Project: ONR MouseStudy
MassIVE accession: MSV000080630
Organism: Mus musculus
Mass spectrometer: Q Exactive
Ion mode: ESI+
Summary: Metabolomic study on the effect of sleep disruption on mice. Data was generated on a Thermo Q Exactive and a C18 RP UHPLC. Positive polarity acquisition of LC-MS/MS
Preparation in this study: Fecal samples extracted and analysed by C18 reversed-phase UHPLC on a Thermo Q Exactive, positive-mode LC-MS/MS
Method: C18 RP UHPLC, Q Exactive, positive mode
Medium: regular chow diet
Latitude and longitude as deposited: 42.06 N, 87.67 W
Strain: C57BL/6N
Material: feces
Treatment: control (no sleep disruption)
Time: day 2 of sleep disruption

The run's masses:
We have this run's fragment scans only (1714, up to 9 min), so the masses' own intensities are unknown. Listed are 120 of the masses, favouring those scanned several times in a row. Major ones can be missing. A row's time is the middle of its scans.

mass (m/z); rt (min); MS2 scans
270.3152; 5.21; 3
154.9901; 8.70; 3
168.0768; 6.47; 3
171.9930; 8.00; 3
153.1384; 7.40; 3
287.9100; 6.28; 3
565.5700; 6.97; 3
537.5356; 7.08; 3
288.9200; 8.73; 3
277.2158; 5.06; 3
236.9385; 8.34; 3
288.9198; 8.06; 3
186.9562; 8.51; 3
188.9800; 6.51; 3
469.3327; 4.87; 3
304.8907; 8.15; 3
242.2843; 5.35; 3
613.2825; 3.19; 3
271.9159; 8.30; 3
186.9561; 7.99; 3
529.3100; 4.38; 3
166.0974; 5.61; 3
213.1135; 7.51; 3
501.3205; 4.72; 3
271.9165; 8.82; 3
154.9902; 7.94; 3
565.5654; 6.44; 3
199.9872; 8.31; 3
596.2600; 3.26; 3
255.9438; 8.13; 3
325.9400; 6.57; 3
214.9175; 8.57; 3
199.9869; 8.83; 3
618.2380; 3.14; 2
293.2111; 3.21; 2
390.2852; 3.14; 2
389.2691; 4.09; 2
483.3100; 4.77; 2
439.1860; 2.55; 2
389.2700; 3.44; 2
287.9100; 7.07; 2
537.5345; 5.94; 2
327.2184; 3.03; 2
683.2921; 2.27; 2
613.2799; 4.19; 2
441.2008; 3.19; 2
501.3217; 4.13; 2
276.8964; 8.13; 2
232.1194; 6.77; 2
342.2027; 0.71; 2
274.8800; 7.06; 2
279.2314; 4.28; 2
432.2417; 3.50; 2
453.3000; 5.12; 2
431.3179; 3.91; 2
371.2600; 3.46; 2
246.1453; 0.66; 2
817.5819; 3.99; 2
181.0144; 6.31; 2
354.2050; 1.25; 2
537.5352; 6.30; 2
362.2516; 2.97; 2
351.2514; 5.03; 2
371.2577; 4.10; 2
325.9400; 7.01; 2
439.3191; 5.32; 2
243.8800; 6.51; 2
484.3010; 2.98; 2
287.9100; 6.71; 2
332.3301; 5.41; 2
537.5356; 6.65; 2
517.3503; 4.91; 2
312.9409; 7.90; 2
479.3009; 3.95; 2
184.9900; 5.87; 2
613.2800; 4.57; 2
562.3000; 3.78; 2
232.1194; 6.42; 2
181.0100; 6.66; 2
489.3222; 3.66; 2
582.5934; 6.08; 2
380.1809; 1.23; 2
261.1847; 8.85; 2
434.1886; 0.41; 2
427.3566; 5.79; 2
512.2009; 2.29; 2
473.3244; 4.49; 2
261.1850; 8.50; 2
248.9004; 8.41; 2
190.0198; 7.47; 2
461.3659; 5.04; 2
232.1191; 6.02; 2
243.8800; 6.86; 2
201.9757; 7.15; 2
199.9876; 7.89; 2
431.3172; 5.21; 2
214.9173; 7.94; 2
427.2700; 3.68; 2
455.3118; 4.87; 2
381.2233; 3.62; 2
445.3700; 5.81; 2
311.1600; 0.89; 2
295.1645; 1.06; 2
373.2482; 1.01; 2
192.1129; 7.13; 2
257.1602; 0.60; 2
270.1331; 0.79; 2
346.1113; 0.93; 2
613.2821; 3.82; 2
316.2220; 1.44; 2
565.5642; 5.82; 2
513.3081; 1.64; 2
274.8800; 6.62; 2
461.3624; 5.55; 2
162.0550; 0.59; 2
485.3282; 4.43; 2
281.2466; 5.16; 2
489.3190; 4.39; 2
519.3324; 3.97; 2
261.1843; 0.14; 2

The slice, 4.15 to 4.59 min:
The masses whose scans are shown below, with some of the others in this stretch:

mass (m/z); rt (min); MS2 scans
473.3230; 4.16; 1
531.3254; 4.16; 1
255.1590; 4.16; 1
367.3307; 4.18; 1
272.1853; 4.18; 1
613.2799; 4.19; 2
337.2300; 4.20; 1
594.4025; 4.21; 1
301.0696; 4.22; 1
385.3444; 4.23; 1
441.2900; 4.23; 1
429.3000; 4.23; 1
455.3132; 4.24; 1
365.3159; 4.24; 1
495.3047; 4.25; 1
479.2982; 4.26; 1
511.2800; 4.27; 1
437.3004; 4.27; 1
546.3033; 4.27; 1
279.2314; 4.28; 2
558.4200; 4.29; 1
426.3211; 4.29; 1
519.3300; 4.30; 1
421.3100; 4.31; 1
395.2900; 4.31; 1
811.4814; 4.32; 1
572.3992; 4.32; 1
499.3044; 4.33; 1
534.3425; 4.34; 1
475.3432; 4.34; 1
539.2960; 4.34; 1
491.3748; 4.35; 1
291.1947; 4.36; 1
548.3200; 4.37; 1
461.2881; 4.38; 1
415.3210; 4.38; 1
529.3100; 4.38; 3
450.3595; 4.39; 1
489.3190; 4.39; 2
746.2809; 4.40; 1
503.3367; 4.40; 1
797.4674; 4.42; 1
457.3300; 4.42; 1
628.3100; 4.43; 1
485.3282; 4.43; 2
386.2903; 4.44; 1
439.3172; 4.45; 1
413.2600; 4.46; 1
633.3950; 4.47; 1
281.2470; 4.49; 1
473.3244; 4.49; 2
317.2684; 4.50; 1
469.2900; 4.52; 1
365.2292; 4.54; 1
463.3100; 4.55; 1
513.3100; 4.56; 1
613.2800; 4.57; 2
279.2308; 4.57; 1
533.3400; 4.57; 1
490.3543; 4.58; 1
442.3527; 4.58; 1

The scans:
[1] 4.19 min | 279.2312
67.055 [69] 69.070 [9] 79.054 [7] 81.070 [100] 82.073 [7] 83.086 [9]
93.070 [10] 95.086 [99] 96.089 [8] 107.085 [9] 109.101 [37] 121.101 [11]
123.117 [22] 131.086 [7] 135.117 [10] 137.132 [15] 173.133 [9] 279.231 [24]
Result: Composition C18H31O2+; not identified further. Confidence 1.00. Class: Fatty Acyls.
Peak formulas, by exact mass:
- 67.055 C5H7+
- 69.070 C5H9+
- 79.054 C6H7+
- 81.070 C6H9+
- 83.086 C6H11+
- 93.070 C7H9+
- 95.086 C7H11+
- 107.085 C8H11+
- 109.101 C8H13+
- 121.101 C9H13+
- 123.117 C9H15+
- 131.086 C10H11+
- 135.117 C10H15+
- 137.132 C10H17+
- 279.231 C18H31O2+ (precursor)

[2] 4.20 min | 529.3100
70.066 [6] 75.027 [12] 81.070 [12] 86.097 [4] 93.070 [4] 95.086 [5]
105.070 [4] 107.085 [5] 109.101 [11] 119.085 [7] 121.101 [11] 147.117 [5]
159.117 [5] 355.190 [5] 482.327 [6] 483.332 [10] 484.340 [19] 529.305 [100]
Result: Ion formula probably C22H41N8O7+. This spectrum alone may not be enough to confirm it. Confidence 0.59.
Peak formulas, by exact mass:
- 70.066 C4H8N+
- 81.070 C6H9+
- 86.097 C5H12N+
- 93.070 C7H9+
- 95.086 C7H11+
- 105.070 C8H9+
- 107.085 C8H11+
- 109.101 C8H13+
- 119.085 C9H11+
- 121.101 C9H13+
- 147.117 C11H15+
- 159.117 C12H15+
- 529.305 C22H41N8O7+ (precursor)

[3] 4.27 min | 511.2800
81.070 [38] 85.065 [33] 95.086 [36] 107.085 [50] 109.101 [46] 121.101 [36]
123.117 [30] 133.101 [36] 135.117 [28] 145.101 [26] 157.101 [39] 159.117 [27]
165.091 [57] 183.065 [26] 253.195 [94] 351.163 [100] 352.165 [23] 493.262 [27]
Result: Low-mass fragments fit 159.117 C12H15+, 157.101 C12H13+, 145.101 C11H13+, 135.117 C10H15+, 133.101 C10H13+, 123.117 C9H15+, 121.101 C9H13+, 109.101 C8H13+, 107.085 C8H11+, 95.086 C7H11+, 81.070 C6H9+.

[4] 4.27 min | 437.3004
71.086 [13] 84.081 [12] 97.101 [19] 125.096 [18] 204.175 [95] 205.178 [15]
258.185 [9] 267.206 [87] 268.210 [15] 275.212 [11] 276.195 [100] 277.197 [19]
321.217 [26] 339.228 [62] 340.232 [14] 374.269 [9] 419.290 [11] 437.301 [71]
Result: Ion formula probably C24H41N2O5+. Confidence 0.64.
Peak formulas, by exact mass:
- 71.086 C5H11+
- 84.081 C5H10N+
- 97.101 C7H13+
- 125.096 C8H13O+
- 204.175 C14H22N+
- 258.185 C17H24NO+
- 267.206 C15H27N2O2+
- 275.212 C17H27N2O+
- 276.195 C17H26NO2+
- 321.217 C18H29N2O3+
- 339.228 C18H31N2O4+ (C6H10O lost)
- 374.269 C23H36NO3+ (CH5NO2 lost)
- 419.290 C24H39N2O4+ (H2O lost)
- 437.301 C24H41N2O5+ (precursor)

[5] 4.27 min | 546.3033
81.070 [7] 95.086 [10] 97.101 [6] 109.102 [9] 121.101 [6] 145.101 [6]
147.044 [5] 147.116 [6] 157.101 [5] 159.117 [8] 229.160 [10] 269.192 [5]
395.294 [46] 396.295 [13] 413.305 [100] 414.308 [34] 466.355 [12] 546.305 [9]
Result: Tentative formulas, best first: C28H45NNaO8+ 0.11. Low-mass fragments fit 159.117 C12H15+, 147.116 C11H15+, 145.101 C11H13+, 121.101 C9H13+, 109.102 C8H13+, 97.101 C7H13+, 95.086 C7H11+, 81.070 C6H9+.

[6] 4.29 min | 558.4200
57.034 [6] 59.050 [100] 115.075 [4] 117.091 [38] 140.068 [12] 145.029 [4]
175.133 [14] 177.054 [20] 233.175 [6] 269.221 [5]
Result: Likely PPG (9), CC(O)COC(C)COC(C)COC(C)COC(C)COC(C)COC(C)COC(C)COC(C)CO (C27H56O10, [M+NH4]+). Confidence 0.86. Class: Organooxygen compounds.
Chance of each structure for C27H56O10 [M+NH4]+:
- PPG (9), CC(O)COC(C)COC(C)COC(C)COC(C)COC(C)COC(C)COC(C)COC(C)CO 0.86
- other 0.14
Peak formulas, by exact mass:
- 57.034 C3H5O+
- 59.050 C3H7O+
- 115.075 C6H11O2+
- 117.091 C6H13O2+
- 145.029 C9H5O2+
- 175.133 C9H19O3+
- 177.054 C10H9O3+
- 233.175 C12H25O4+

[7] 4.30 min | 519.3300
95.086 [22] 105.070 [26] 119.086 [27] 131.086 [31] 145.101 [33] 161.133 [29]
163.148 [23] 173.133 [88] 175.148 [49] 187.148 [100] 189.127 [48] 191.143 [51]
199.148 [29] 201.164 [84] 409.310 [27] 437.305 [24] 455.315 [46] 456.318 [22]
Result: [M+H]+ of C30H46O7; probably CC1(C)CCC2(C(=O)O)CCC3(C)C(=CCC4C5(C)CC(O)C(O)C(C)(C(=O)O)C5CCC43C)C2C1O or a near isomer. Confidence 0.72. Class: Prenol lipids.
Peak formulas, by exact mass:
- 95.086 C7H11+
- 105.070 C8H9+
- 119.086 C9H11+
- 131.086 C10H11+
- 145.101 C11H13+
- 161.133 C12H17+
- 163.148 C12H19+
- 173.133 C13H17+
- 175.148 C13H19+
- 187.148 C14H19+
- 189.127 C13H17O+
- 191.143 C13H19O+
- 199.148 C15H19+
- 201.164 C15H21+
- 409.310 C28H41O2+
- 437.305 C29H41O3+
- 455.315 C29H43O4+ (CH2O2 + H2O lost)

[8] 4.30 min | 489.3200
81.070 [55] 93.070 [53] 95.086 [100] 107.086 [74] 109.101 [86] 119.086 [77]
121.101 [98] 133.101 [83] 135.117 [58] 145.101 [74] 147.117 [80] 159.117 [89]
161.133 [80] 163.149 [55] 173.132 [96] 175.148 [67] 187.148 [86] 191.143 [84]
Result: Composition C29H45O6+; not identified further. This ion alone may not settle the call. Confidence 0.96.
Peak formulas, by exact mass:
- 81.070 C6H9+
- 93.070 C7H9+
- 95.086 C7H11+
- 107.086 C8H11+
- 109.101 C8H13+
- 119.086 C9H11+
- 121.101 C9H13+
- 133.101 C10H13+
- 135.117 C10H15+
- 145.101 C11H13+
- 147.117 C11H15+
- 159.117 C12H15+
- 161.133 C12H17+
- 163.149 C12H19+
- 173.132 C13H17+
- 175.148 C13H19+
- 187.148 C14H19+
- 191.143 C13H19O+

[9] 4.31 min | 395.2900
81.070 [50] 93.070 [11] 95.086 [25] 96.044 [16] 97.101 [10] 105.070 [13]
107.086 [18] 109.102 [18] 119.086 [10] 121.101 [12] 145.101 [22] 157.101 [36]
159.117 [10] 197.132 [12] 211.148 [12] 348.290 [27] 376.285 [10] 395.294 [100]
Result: Tentative formulas, best first: C22H39N2O4+ 0.58. If right, neutral C22H38N2O4, [M+H]+. If C22H39N2O4+: fragments: 211.148 C16H19+, 197.132 C15H17+, 159.117 C12H15+, 157.101 C12H13+, 145.101 C11H13+, 121.101 C9H13+, 119.086 C9H11+, 109.102 C8H13+, 107.086 C8H11+, 105.070 C8H9+, 97.101 C7H13+, 96.044 C5H6NO+, 95.086 C7H11+, 93.070 C7H9+, 81.070 C6H9+.

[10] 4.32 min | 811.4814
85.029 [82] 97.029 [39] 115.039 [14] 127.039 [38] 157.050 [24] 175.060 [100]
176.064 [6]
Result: Ion formula probably C43H71O14+. Confidence 0.79.
Peak formulas, by exact mass:
- 85.029 C4H5O2+
- 97.029 C5H5O2+
- 115.039 C5H7O3+
- 127.039 C6H7O3+
- 157.050 C7H9O4+
- 175.060 C7H11O5+

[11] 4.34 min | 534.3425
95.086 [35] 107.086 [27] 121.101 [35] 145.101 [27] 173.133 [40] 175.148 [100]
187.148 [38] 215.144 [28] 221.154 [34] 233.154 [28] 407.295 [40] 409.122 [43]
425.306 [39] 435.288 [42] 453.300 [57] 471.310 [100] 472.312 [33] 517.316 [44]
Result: C30H48NO7+; most likely C30H44O7 as [M+NH4]+. No structure assigned. Confidence 0.74.
Peak formulas, by exact mass:
- 95.086 C7H11+
- 107.086 C8H11+
- 121.101 C9H13+
- 145.101 C11H13+
- 173.133 C13H17+
- 175.148 C13H19+
- 187.148 C14H19+
- 215.144 C15H19O+
- 221.154 C14H21O2+
- 233.154 C15H21O2+
- 407.295 C28H39O2+
- 425.306 C28H41O3+
- 435.288 C29H39O3+
- 453.300 C29H41O4+
- 471.310 C29H43O5+ (CH5NO2 lost)
- 517.316 C30H45O7+ (NH3 lost)

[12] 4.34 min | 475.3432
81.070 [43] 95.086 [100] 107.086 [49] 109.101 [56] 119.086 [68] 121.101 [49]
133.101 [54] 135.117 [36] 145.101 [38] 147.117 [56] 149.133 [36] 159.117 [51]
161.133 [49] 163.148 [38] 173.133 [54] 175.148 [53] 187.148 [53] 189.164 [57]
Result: Level 3: related to the [M+H]+ ion of a known compound, CC(C(O)C=CC(C)(C)O)C1CCC2(C)C3C(=O)C=C4C(CCC(O)C4(C)C)C3(C)CCC12C, with +O -CH2 (+1.9793 Da). Formula C29H46O5, [M+H]+. The link is tentative.
Peak formulas, by exact mass:
- 81.070 C6H9+
- 95.086 C7H11+
- 107.086 C8H11+
- 109.101 C8H13+
- 119.086 C9H11+
- 121.101 C9H13+
- 133.101 C10H13+
- 135.117 C10H15+
- 145.101 C11H13+
- 147.117 C11H15+
- 149.133 C11H17+
- 159.117 C12H15+
- 161.133 C12H17+
- 163.148 C12H19+
- 173.133 C13H17+
- 175.148 C13H19+
- 187.148 C14H19+
- 189.164 C14H21+

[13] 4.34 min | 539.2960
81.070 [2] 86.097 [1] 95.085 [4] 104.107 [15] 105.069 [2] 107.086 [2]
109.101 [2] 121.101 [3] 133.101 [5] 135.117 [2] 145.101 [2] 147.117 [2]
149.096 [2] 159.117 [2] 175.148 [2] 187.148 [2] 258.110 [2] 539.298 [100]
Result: Comes out with scan 11, and the two masses fit one molecule, C30H44O7, as [M+NH4]+ there and [M+Na]+ here. From this scan alone: Tentative formulas, best first: C27H43N2O9+ 0.10. Low-mass fragments fit 159.117 C12H15+, 147.117 C11H15+, 145.101 C11H13+, 135.117 C10H15+, 133.101 C10H13+, 121.101 C9H13+, 109.101 C8H13+, 107.086 C8H11+, 105.069 C8H9+, 104.107 C5H14NO+, 95.085 C7H11+, 86.097 C5H12N+, 81.070 C6H9+.

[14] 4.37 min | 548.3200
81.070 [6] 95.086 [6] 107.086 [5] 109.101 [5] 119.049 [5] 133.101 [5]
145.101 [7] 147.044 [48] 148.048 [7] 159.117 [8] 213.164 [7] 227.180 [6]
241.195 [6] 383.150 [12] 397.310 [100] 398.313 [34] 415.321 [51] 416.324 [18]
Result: C27H50NO8S+; most likely C27H46O8S as [M+NH4]+. No structure assigned.

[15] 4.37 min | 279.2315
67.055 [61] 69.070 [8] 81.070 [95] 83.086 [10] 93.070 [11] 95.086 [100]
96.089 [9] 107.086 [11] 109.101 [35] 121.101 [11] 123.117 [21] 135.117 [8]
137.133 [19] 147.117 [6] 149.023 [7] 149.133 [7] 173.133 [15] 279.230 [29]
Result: Composition C18H31O2+; not identified further. Confidence 1.00. Class: Fatty Acyls.
Peak formulas, by exact mass:
- 67.055 C5H7+
- 69.070 C5H9+
- 81.070 C6H9+
- 83.086 C6H11+
- 93.070 C7H9+
- 95.086 C7H11+
- 107.086 C8H11+
- 109.101 C8H13+
- 121.101 C9H13+
- 123.117 C9H15+
- 135.117 C10H15+
- 137.133 C10H17+
- 147.117 C11H15+
- 149.133 C11H17+
- 279.230 C18H31O2+ (precursor)

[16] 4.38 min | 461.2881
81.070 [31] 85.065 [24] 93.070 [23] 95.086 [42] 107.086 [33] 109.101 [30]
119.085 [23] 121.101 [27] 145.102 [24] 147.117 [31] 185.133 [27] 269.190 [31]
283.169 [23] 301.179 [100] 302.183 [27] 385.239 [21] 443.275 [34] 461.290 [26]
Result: Tentative formulas, best first: C25H42NaO6+ 0.10; C22H41N2O8+ 0.09. Low-mass fragments fit 147.117 C11H15+, 145.102 C11H13+, 121.101 C9H13+, 119.085 C9H11+, 109.101 C8H13+, 107.086 C8H11+, 95.086 C7H11+, 93.070 C7H9+, 81.070 C6H9+.

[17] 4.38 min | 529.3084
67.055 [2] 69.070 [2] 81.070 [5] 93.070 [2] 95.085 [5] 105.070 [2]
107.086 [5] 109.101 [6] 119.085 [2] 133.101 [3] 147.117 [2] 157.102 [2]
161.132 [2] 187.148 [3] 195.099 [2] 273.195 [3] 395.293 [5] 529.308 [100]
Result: Tentative formulas, best first: C30H45N2O4S+ 0.16. Low-mass fragments fit 161.132 C12H17+, 157.102 C12H13+, 147.117 C11H15+, 133.101 C10H13+, 119.085 C9H11+, 109.101 C8H13+, 107.086 C8H11+, 105.070 C8H9+, 95.085 C7H11+, 93.070 C7H9+, 81.070 C6H9+, 69.070 C5H9+, 67.055 C5H7+.

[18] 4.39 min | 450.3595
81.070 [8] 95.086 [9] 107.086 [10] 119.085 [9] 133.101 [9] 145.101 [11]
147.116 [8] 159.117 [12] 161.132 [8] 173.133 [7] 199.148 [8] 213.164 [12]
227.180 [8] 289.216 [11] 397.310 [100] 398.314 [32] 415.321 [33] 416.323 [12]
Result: C27H48NO4+; most likely C27H44O4 as [M+NH4]+. No structure assigned. Confidence 0.90. Class: Steroids and steroid derivatives.
Chance of each structure for C27H44O4 [M+NH4]+:
- 3beta,7alpha-Dihydroxy-5-cholestenoate, CC(CCCC(C)C1CCC2C3C(O)C=C4CC(O)CCC4(C)C3CCC12C)C(=O)O 0.17
- CC(CCCC(C)C1CCC2C3=CCC4CC(O)CCC4(C)C3CC(O)C21C)C(=O)O (in silico) 0.03
- other 0.80
Peak formulas, by exact mass:
- 81.070 C6H9+
- 95.086 C7H11+
- 107.086 C8H11+
- 119.085 C9H11+
- 133.101 C10H13+
- 145.101 C11H13+
- 147.116 C11H15+
- 159.117 C12H15+
- 161.132 C12H17+
- 173.133 C13H17+
- 199.148 C15H19+
- 213.164 C16H21+
- 227.180 C17H23+
- 289.216 C19H29O2+
- 397.310 C27H41O2+ (2 H2O + NH3 lost)
- 415.321 C27H43O3+ (H2O + NH3 lost)

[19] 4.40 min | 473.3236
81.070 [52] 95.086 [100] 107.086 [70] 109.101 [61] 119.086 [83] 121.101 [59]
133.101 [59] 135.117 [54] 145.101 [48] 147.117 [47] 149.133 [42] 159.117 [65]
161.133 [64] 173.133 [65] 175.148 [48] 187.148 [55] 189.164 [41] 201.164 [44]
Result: C29H45O5+; most likely C29H44O5 as [M+H]+. No structure assigned. A better scan would help confirm this. Confidence 0.80.
Peak formulas, by exact mass:
- 81.070 C6H9+
- 95.086 C7H11+
- 107.086 C8H11+
- 109.101 C8H13+
- 119.086 C9H11+
- 121.101 C9H13+
- 133.101 C10H13+
- 135.117 C10H15+
- 145.101 C11H13+
- 147.117 C11H15+
- 149.133 C11H17+
- 159.117 C12H15+
- 161.133 C12H17+
- 173.133 C13H17+
- 175.148 C13H19+
- 187.148 C14H19+
- 189.164 C14H21+
- 201.164 C15H21+

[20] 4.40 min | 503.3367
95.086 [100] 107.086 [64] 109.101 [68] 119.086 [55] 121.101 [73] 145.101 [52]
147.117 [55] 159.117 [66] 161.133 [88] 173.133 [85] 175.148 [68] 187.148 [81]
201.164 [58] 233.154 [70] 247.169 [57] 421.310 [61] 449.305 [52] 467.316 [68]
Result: [M+H]+ of C30H46O6. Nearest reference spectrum ilexgeninA, CC1CCC2(C(=O)O)CCC3(C)C(=CCC4C5(C)CCC(O)C(C)(C(=O)O)C5CCC43C)C2C1(C)O; the fit is partial, so an isomer is as likely.
Peak formulas, by exact mass:
- 95.086 C7H11+
- 107.086 C8H11+
- 109.101 C8H13+
- 119.086 C9H11+
- 121.101 C9H13+
- 145.101 C11H13+
- 147.117 C11H15+
- 159.117 C12H15+
- 161.133 C12H17+
- 173.133 C13H17+
- 175.148 C13H19+
- 187.148 C14H19+
- 201.164 C15H21+
- 247.169 C16H23O2+
- 421.310 C29H41O2+
- 467.316 C30H43O4+ (2 H2O lost)

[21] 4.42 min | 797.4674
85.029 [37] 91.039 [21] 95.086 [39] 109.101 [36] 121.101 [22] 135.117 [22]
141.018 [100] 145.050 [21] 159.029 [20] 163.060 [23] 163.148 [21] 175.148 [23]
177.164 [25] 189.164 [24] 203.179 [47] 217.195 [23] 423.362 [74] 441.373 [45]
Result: [M+H]+ of C42H68O14; a weak lead is Soyasaponin III, CC1(C)CC(O)C2(C)CCC3(C)C(=CCC4C5(C)CCC(OC6OC(C(=O)O)C(O)C(O)C6OC6OC(CO)C(O)C(O)C6O)C(C)(CO)C5CCC43C)C2C1 or something close to it. Confidence 0.52.
Chance of each structure for C42H68O14 [M+H]+:
- Soyasaponin III, CC1(C)CC(O)C2(C)CCC3(C)C(=CCC4C5(C)CCC(OC6OC(C(=O)O)C(O)C(O)C6OC6OC(CO)C(O)C(O)C6O)C(C)(CO)C5CCC43C)C2C1 0.29
- other 0.71
Peak formulas, by exact mass:
- 85.029 C4H5O2+
- 91.039 C3H7O3+
- 95.086 C7H11+
- 109.101 C8H13+
- 121.101 C9H13+
- 135.117 C10H15+
- 141.018 C6H5O4+
- 145.050 C6H9O4+
- 159.029 C6H7O5+
- 163.060 C6H11O5+
- 163.148 C12H19+
- 175.148 C13H19+
- 177.164 C13H21+
- 189.164 C14H21+
- 203.179 C15H23+
- 217.195 C16H25+
- 423.362 C30H47O+
- 441.373 C30H49O2+

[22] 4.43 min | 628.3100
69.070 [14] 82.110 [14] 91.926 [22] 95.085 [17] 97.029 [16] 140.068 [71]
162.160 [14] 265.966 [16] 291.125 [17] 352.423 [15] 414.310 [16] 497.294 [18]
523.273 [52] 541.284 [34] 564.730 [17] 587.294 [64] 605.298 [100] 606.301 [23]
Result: Low-mass fragments fit 162.160 C7H20N3O+, 95.085 C7H11+, 69.070 C5H9+.

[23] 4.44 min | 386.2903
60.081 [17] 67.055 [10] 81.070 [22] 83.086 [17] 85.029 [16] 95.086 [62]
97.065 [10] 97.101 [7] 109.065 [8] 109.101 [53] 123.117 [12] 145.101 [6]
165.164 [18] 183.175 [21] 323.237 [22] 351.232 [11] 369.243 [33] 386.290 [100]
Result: Ion formula probably C21H40NO5+. Confidence 0.76.
Peak formulas, by exact mass:
- 60.081 C3H10N+
- 67.055 C5H7+
- 81.070 C6H9+
- 83.086 C6H11+
- 85.029 C4H5O2+
- 95.086 C7H11+
- 97.065 C6H9O+
- 97.101 C7H13+
- 109.065 C7H9O+
- 109.101 C8H13+
- 123.117 C9H15+
- 145.101 C11H13+
- 165.164 C12H21+
- 183.175 C12H23O+
- 386.290 C21H40NO5+ (precursor)

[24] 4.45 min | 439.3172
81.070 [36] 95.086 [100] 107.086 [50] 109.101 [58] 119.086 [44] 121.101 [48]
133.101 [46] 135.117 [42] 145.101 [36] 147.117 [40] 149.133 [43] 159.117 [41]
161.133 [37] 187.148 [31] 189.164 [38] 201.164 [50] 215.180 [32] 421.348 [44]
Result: Ion formula probably C29H43O3+. A better scan would help confirm this. Confidence 0.90.
Peak formulas, by exact mass:
- 81.070 C6H9+
- 95.086 C7H11+
- 107.086 C8H11+
- 109.101 C8H13+
- 119.086 C9H11+
- 121.101 C9H13+
- 133.101 C10H13+
- 135.117 C10H15+
- 145.101 C11H13+
- 147.117 C11H15+
- 149.133 C11H17+
- 159.117 C12H15+
- 161.133 C12H17+
- 187.148 C14H19+
- 189.164 C14H21+
- 201.164 C15H21+
- 215.180 C16H23+

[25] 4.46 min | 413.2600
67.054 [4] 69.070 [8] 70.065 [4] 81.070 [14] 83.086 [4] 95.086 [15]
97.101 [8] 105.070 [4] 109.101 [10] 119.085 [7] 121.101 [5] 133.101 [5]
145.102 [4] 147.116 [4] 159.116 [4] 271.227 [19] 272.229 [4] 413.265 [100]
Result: Low-mass fragments fit 145.102 C11H13+, 133.101 C10H13+, 121.101 C9H13+, 119.085 C9H11+, 109.101 C8H13+, 105.070 C8H9+, 97.101 C7H13+, 95.086 C7H11+, 83.086 C6H11+, 81.070 C6H9+, 70.065 C4H8N+, 69.070 C5H9+, 67.054 C5H7+.

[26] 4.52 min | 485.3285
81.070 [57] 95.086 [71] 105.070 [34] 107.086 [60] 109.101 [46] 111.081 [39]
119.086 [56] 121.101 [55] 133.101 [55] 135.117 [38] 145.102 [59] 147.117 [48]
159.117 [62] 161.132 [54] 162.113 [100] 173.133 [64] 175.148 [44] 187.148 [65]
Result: Comes out with scan 20, and together they fit one molecule, C30H46O6, as [M+H]+ there and [M+H-H2O]+ here. So this ion is probably C30H45O5+.
Peak formulas, by exact mass:
- 81.070 C6H9+
- 95.086 C7H11+
- 105.070 C8H9+
- 107.086 C8H11+
- 109.101 C8H13+
- 111.081 C7H11O+
- 119.086 C9H11+
- 121.101 C9H13+
- 133.101 C10H13+
- 135.117 C10H15+
- 145.102 C11H13+
- 147.117 C11H15+
- 159.117 C12H15+
- 161.132 C12H17+
- 173.133 C13H17+
- 175.148 C13H19+
- 187.148 C14H19+

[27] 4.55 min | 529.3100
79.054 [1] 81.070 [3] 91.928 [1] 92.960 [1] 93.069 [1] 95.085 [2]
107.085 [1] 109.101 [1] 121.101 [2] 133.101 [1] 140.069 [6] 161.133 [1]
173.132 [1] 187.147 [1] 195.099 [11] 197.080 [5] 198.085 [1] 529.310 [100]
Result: Low-mass fragments fit 161.133 C12H17+, 133.101 C10H13+, 121.101 C9H13+, 109.101 C8H13+, 107.085 C8H11+, 95.085 C7H11+, 93.069 C7H9+, 81.070 C6H9+, 79.054 C6H7+.

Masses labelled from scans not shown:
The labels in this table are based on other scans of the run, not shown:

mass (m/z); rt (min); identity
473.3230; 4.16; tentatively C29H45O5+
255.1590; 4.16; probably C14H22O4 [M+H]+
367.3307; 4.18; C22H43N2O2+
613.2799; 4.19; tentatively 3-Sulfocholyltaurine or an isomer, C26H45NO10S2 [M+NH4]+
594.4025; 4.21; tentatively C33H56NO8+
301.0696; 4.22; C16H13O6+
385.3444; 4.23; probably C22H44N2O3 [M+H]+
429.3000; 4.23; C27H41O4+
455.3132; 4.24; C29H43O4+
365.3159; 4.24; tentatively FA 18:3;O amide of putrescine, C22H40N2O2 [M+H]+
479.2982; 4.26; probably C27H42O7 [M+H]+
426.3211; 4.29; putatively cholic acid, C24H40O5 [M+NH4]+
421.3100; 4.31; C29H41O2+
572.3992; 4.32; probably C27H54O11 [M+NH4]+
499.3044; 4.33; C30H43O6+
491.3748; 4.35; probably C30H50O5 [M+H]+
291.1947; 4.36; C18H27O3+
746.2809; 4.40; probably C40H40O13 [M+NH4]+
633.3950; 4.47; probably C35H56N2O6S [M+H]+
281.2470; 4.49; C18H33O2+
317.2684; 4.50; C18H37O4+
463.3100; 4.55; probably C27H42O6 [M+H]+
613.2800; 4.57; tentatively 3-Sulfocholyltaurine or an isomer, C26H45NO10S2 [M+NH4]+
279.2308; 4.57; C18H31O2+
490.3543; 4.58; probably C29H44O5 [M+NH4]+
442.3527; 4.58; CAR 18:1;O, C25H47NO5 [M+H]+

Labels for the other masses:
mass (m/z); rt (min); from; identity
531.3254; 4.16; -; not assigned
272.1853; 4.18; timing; probably [M+NH4]+ of the molecule that gives 255.1590 (C14H22O4)
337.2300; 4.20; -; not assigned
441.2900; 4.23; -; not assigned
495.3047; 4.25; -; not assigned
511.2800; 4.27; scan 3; not assigned
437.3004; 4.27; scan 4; tentatively C24H41N2O5+
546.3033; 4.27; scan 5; not assigned
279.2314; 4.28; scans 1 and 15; C18H31O2+
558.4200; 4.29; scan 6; likely PPG (9), C27H56O10 [M+NH4]+, usually a lab contaminant
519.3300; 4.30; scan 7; likely CC1(C)CCC2(C(=O)O)CCC3(C)C(=CCC4C5(C)CC(O)C(O)C(C)(C(=O)O)C5CCC43C)C2C1O or an isomer, C30H46O7 [M+H]+
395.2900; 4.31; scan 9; not assigned
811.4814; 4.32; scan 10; tentatively C43H71O14+
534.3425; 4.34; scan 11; probably C30H44O7 [M+NH4]+
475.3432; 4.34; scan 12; probably C29H46O5 [M+H]+
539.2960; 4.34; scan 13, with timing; probably [M+Na]+ of the molecule that gives 534.3425 (C30H44O7)
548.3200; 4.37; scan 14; probably C27H46O8S [M+NH4]+
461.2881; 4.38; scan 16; not assigned
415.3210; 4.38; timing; probably [M+H-H2O]+ of the molecule that gives 450.3595 (C27H44O4)
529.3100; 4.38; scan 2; tentatively C22H41N8O7+
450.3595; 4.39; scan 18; probably C27H44O4 [M+NH4]+
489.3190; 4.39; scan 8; probably C29H45O6+
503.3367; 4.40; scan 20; tentatively ilexgeninA or an isomer, C30H46O6 [M+H]+
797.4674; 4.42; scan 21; tentatively Soyasaponin III or an isomer, C42H68O14 [M+H]+
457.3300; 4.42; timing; probably [M+H-H2O]+ of the molecule that gives 475.3432 (C29H46O5)
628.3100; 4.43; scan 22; not assigned
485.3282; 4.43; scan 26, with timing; probably [M+H-H2O]+ of the molecule that gives 503.3367 (tentatively ilexgeninA or an isomer)
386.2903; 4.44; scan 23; tentatively C21H40NO5+
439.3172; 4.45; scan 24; tentatively C29H43O3+
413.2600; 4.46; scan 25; not assigned
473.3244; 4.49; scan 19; probably C29H44O5 [M+H]+
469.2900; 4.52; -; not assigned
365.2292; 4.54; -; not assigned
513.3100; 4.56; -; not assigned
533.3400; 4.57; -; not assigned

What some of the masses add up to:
- At 4.16 min, 2 masses probably come from one molecule, C14H22O4: 255.1590 [M+H]+ and 272.1853 [M+NH4]+.
- At 4.34 min, 2 masses probably come from one molecule, C30H44O7: 534.3425 [M+NH4]+ and 539.2960 [M+Na]+.
- At 4.34 min, 2 masses probably come from one molecule, C29H46O5: 475.3432 [M+H]+ and 457.3300 [M+H-H2O]+.
- At 4.39 min, 2 masses probably come from one molecule, C27H44O4: 450.3595 [M+NH4]+ and 415.3210 [M+H-H2O]+.
- At 4.40 min, 2 masses probably come from one molecule, tentatively ilexgeninA or an isomer (C30H46O6): 503.3367 [M+H]+ and 485.3282 [M+H-H2O]+.